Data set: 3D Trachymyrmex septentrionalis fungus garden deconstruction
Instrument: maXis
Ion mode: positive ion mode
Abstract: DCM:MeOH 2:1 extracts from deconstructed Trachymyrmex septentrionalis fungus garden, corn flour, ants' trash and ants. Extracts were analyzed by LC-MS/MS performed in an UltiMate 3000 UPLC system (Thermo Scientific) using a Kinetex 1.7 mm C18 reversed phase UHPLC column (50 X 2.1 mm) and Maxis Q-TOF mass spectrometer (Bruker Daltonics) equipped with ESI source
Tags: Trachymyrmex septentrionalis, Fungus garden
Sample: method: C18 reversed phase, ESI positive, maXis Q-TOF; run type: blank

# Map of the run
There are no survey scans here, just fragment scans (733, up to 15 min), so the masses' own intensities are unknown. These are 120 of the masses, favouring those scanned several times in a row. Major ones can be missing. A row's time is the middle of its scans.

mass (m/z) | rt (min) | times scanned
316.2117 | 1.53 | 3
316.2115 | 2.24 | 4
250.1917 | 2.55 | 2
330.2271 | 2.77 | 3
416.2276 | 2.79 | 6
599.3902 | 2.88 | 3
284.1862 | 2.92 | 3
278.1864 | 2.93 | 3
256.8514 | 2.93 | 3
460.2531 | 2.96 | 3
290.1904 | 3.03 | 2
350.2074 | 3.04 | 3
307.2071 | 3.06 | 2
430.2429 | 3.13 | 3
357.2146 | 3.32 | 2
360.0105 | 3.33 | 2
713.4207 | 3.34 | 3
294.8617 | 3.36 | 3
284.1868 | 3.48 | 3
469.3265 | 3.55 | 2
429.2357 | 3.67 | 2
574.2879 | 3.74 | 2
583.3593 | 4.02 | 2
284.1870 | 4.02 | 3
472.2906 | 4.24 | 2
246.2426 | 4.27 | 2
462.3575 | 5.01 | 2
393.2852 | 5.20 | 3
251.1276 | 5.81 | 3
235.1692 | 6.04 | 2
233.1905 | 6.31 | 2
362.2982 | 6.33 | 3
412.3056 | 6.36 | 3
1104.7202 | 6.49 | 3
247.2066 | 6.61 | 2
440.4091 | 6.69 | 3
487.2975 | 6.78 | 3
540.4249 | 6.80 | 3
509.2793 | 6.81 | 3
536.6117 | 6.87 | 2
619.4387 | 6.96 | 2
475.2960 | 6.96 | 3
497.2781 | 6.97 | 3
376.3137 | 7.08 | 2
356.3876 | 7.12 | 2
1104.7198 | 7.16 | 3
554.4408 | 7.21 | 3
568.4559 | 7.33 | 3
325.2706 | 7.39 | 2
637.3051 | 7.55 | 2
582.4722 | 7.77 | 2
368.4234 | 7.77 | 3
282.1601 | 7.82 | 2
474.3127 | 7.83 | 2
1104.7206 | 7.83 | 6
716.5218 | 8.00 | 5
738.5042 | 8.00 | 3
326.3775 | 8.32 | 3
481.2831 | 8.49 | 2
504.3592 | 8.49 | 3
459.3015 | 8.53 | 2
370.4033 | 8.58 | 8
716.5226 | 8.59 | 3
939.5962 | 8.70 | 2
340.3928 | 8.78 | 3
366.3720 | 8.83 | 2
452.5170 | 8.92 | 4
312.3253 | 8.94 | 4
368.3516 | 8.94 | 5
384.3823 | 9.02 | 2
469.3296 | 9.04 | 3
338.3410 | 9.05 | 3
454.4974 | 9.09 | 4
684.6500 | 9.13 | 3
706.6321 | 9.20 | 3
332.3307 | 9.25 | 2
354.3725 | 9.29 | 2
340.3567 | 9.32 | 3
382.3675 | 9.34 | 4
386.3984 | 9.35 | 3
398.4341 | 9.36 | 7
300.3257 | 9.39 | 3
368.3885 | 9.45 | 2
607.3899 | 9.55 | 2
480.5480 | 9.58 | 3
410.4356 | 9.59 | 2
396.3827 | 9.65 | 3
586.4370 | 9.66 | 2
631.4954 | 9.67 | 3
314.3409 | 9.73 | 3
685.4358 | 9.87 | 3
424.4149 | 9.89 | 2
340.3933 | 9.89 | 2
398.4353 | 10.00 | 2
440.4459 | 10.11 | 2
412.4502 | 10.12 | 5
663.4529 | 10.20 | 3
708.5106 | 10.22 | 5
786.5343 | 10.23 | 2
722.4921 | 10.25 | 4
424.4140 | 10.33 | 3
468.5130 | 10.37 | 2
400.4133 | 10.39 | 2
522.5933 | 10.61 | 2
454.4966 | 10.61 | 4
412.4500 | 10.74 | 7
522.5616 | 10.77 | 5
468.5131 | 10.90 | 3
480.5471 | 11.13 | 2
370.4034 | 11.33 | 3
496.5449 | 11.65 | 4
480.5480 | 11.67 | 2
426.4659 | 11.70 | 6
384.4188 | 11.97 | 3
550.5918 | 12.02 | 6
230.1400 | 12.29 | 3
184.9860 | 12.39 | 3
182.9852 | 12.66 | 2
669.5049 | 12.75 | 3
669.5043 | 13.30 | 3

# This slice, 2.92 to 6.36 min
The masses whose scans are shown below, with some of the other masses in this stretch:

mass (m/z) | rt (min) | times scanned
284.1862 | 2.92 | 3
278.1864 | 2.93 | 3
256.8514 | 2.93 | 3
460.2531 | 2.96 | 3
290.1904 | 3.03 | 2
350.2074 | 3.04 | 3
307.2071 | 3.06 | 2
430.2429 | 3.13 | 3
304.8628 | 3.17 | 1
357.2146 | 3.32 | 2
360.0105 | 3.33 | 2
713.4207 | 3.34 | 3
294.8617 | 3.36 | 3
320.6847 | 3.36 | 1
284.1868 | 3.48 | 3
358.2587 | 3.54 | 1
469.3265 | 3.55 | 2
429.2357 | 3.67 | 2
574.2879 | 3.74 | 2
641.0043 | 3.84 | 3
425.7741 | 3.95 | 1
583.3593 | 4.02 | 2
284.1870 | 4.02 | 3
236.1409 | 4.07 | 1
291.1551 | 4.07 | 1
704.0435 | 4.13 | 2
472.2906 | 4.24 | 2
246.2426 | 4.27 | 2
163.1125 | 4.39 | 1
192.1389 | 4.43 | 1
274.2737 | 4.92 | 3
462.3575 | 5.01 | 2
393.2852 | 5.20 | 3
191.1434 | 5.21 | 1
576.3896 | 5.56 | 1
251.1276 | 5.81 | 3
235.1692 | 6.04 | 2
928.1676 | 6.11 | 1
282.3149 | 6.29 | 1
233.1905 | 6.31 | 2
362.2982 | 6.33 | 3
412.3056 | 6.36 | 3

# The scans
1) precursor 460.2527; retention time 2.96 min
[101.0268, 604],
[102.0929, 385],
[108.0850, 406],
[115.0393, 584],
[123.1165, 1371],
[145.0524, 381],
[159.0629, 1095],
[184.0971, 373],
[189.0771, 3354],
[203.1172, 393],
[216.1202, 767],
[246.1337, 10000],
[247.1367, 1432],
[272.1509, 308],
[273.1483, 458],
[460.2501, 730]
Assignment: C22H38NO9+; most likely C22H37NO9 as [M+H]+. No structure assigned. A better scan would help confirm this.
Peak assignments: 115.0393: C5H7O3+ | 123.1165: C9H15+ | 189.0771: C8H13O5+ | 246.1337: C11H20NO5+
Possible structures for C22H37NO9 [M+H]+ (probability): COC(=O)CCC(=O)OC1CC(C)(C)N(CCOC(=O)CCC(=O)OCCO)C(C)(C)C1 (in silico) 15% | none of these 85%

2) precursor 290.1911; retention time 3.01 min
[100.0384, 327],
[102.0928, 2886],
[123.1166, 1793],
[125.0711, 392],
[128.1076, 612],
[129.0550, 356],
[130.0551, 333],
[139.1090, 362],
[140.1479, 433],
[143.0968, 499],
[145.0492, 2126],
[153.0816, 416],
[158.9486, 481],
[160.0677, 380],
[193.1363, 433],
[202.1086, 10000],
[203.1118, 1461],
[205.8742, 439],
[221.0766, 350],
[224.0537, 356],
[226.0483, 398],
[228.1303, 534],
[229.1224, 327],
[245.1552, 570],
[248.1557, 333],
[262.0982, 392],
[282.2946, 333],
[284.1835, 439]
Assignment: By mass alone: 123.1166 C9H15+, 102.0928 C5H12NO+.

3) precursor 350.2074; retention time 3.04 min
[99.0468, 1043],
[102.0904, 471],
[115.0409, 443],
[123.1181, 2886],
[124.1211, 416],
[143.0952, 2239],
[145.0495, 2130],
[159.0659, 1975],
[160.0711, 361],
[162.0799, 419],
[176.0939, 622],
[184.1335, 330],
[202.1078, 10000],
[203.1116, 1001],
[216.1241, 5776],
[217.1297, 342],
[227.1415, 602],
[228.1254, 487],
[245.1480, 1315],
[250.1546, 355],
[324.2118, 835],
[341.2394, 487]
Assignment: By mass alone: 123.1181 C9H15+. Formula candidates: C18H28N3O4+ 0.40.

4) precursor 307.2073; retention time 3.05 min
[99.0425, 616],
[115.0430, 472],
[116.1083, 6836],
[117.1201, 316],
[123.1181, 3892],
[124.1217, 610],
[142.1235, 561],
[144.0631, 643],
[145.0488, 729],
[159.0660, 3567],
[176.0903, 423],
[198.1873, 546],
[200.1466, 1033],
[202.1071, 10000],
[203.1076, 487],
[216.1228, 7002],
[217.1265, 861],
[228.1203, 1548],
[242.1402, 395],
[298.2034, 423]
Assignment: By mass alone: 142.1235 C8H16NO+, 123.1181 C9H15+, 116.1083 C6H14NO+.

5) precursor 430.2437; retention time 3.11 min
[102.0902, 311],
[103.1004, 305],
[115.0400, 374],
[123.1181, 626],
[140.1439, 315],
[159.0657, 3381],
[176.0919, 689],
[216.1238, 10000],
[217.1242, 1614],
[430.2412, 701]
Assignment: Likely COC(=O)CCC(=O)OCCN1C(C)(C)CC(OC(=O)CCC(=O)OC)CC1(C)C (C21H35NO8, [M+H]+). Likely class: Carboxylic acids and derivatives.
Peak assignments: 123.1181: C9H15+ | 159.0657: C7H11O4+ | 176.0919: C7H14NO4+ | 216.1238: C10H18NO4+ | 430.2412: C21H36NO8+ precursor
Possible structures for C21H35NO8 [M+H]+ (probability): COC(=O)CCC(=O)OCCN1C(C)(C)CC(OC(=O)CCC(=O)OC)CC1(C)C 76% | none of these 24%

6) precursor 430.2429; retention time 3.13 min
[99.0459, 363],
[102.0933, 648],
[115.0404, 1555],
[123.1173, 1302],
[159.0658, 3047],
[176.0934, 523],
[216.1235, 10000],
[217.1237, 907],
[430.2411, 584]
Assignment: Likely COC(=O)CCC(=O)OCCN1C(C)(C)CC(OC(=O)CCC(=O)OC)CC1(C)C (C21H35NO8, [M+H]+). Likely class: Carboxylic acids and derivatives.
Peak assignments: 115.0404: C5H7O3+ | 123.1173: C9H15+ | 159.0658: C7H11O4+ | 176.0934: C7H14NO4+ | 216.1235: C10H18NO4+ | 217.1237: C14H17O2+ | 430.2411: C21H36NO8+ precursor
Possible structures for C21H35NO8 [M+H]+ (probability): COC(=O)CCC(=O)OCCN1C(C)(C)CC(OC(=O)CCC(=O)OC)CC1(C)C 78% | none of these 22%

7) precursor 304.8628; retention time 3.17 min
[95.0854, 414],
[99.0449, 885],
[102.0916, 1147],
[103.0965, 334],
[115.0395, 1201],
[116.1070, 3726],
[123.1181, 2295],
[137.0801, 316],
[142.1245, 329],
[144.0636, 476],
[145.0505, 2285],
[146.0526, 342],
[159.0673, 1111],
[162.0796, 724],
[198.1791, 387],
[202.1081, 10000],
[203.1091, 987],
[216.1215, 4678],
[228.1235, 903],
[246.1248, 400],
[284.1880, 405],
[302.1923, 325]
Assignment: By mass alone: 99.0449 C5H7O2+.

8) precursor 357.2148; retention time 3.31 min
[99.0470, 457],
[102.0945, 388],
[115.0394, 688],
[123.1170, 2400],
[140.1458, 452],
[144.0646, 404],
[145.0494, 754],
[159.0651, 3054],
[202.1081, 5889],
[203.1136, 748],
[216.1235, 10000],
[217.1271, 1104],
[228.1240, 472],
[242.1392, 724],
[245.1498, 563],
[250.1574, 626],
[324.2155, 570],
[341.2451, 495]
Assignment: Probably not a sample metabolite as such: magnesium adduct ion, MgC17H34N2O2Cl+.

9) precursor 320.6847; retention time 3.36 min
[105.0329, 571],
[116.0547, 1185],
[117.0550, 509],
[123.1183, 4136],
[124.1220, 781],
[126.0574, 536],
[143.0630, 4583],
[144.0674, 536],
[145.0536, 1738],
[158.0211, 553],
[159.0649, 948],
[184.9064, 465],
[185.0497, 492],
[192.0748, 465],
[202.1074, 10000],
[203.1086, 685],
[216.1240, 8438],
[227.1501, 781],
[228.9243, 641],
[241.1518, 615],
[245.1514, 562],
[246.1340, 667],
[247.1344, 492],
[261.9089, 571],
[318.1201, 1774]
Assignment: By mass alone: 117.0550 C5H9O3+.

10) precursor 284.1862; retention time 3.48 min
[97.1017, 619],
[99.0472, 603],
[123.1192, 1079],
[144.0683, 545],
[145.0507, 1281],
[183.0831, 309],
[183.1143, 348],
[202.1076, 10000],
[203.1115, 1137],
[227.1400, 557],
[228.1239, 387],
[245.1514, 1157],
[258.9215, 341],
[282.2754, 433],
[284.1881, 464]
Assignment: The ion is C15H26NO4+. A better scan would help confirm this.
Peak assignments: 97.1017: C7H13+ | 145.0507: C6H9O4+ | 202.1076: C9H16NO4+ (loss of C6H10) | 284.1881: C15H26NO4+ precursor

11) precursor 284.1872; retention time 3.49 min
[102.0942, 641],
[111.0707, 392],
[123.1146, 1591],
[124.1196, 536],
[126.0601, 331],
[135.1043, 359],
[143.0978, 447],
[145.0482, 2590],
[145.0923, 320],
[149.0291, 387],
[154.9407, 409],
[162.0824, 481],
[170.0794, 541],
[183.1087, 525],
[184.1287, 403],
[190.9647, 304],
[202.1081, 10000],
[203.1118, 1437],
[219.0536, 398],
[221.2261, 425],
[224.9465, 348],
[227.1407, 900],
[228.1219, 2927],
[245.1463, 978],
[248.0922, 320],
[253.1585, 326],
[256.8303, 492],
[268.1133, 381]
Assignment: Ion formula probably C15H26NO4+. A better scan would help confirm this.
Peak assignments: 202.1081: C9H16NO4+ (loss of C6H10)

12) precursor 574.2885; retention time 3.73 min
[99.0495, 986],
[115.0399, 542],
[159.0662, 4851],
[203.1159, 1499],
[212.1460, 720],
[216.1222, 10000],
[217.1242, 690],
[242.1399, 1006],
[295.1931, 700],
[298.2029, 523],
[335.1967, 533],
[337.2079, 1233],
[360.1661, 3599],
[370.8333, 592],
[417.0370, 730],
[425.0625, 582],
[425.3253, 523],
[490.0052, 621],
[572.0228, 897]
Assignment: Ion formula probably C27H44NO12+. A better scan would help confirm this.

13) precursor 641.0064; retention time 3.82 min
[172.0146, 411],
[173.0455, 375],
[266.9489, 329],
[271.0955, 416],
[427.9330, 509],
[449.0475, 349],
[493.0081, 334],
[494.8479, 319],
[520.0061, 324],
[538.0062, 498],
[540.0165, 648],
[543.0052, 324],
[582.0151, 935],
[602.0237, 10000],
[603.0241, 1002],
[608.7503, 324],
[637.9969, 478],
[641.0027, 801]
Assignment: Formula candidates: C22H20NaO17P2+ 0.08.

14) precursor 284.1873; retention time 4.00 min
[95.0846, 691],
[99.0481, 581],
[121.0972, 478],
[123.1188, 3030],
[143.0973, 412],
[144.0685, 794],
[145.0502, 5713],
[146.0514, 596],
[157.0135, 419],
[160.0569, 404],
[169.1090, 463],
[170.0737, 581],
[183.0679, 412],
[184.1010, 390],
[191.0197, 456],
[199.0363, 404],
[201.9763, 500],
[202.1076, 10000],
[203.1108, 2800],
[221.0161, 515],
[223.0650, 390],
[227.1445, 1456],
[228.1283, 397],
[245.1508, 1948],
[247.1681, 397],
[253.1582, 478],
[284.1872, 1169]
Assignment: The ion is C15H26NO4+. A better scan would help confirm this.
Peak assignments: 145.0502: C6H9O4+ | 202.1076: C9H16NO4+ (loss of C6H10) | 284.1872: C15H26NO4+ precursor

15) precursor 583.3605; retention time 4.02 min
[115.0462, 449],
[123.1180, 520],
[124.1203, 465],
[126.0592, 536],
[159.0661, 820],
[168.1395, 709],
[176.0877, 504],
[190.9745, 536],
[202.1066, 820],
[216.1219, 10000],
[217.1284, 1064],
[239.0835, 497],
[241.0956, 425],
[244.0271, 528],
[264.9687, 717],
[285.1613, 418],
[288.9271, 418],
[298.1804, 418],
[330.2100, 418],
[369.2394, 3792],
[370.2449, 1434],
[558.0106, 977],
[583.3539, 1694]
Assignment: By mass alone: 168.1395 C10H18NO+, 123.1180 C9H15+.

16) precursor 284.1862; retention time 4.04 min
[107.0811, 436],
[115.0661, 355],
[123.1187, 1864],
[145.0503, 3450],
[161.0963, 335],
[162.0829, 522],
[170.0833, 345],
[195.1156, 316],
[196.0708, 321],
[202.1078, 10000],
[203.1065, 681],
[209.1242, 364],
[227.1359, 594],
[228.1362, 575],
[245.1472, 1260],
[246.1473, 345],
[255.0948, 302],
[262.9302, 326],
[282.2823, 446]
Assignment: Ion formula probably C15H26NO4+. A better scan would help confirm this.
Peak assignments: 145.0503: C6H9O4+ | 202.1078: C9H16NO4+ (loss of C6H10) | 203.1065: C13H15O2+

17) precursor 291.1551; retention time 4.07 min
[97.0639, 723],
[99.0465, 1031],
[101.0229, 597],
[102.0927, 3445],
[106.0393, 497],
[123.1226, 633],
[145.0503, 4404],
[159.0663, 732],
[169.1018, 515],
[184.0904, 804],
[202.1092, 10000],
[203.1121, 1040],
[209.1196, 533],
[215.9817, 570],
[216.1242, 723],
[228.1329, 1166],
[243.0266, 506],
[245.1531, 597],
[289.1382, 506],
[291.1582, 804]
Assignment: By mass alone: 169.1018 C13H13+, 102.0927 C5H12NO+.

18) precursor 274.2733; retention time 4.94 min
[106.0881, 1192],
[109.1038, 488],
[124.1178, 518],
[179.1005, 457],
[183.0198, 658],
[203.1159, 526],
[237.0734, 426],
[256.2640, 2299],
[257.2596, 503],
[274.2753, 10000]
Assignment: The ion is C16H36NO2+.

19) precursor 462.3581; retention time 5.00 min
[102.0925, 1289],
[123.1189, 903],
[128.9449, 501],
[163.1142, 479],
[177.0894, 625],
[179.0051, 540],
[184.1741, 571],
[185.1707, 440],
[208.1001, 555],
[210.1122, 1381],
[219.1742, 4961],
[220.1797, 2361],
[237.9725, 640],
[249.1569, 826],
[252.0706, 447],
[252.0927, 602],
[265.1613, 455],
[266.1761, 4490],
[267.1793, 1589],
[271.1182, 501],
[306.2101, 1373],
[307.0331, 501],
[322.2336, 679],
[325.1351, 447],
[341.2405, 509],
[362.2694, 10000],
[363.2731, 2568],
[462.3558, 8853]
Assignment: Ion formula probably C28H48NO4+. A better scan would help confirm this.
Peak assignments: 102.0925: C5H12NO+ | 210.1122: C11H16NO3+ | 219.1742: C15H23O+ | 266.1761: C15H24NO3+ | 362.2694: C22H36NO3+ | 462.3558: C28H48NO4+ precursor

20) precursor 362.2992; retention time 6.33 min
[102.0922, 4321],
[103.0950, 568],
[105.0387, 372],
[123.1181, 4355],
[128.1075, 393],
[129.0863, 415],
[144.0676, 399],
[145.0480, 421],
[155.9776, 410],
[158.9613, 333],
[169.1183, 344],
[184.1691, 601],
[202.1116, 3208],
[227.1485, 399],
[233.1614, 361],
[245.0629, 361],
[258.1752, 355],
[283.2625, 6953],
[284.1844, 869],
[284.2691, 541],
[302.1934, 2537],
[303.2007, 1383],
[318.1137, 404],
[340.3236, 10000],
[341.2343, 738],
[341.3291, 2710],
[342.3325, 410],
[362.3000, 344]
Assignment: By mass alone: 123.1181 C9H15+, 102.0922 C5H12NO+.

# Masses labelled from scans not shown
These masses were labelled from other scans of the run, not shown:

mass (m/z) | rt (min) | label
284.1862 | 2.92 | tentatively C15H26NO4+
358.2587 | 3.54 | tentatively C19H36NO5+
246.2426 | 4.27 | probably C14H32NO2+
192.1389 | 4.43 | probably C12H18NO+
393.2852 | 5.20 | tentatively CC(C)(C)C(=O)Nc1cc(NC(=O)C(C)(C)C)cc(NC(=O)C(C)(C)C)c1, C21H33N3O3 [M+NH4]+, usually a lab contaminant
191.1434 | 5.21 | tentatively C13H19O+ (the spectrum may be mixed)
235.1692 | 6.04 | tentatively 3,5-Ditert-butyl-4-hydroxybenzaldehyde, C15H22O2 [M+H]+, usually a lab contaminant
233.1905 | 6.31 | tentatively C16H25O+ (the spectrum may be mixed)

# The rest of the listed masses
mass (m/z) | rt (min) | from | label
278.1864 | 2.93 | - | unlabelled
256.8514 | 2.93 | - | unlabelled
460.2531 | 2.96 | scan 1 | probably C22H37NO9 [M+H]+
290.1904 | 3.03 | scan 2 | unlabelled
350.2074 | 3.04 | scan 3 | unlabelled
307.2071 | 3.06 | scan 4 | unlabelled
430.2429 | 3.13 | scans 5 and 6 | likely COC(=O)CCC(=O)OCCN1C(C)(C)CC(OC(=O)CCC(=O)OC)CC1(C)C, C21H35NO8 [M+H]+, usually a lab contaminant
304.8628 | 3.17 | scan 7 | unlabelled
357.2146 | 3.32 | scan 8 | probably a magnesium adduct ion
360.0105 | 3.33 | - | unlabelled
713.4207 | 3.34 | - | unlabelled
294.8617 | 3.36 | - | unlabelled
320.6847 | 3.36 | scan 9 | unlabelled
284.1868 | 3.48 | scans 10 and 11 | probably C15H26NO4+
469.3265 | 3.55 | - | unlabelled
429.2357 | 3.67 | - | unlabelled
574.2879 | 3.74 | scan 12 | tentatively C27H44NO12+
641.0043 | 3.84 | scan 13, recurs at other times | unlabelled (perhaps background, or a peak's tail)
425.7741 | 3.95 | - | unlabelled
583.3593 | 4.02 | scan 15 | unlabelled
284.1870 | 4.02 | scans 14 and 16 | probably C15H26NO4+
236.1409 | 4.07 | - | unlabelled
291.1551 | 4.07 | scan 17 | unlabelled
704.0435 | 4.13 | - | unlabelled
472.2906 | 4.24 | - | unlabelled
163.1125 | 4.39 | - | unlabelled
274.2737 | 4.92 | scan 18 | probably C16H36NO2+
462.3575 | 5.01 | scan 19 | tentatively C28H48NO4+
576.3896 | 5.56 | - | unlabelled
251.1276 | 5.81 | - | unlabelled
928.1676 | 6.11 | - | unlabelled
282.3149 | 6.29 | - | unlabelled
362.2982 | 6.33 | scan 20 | unlabelled
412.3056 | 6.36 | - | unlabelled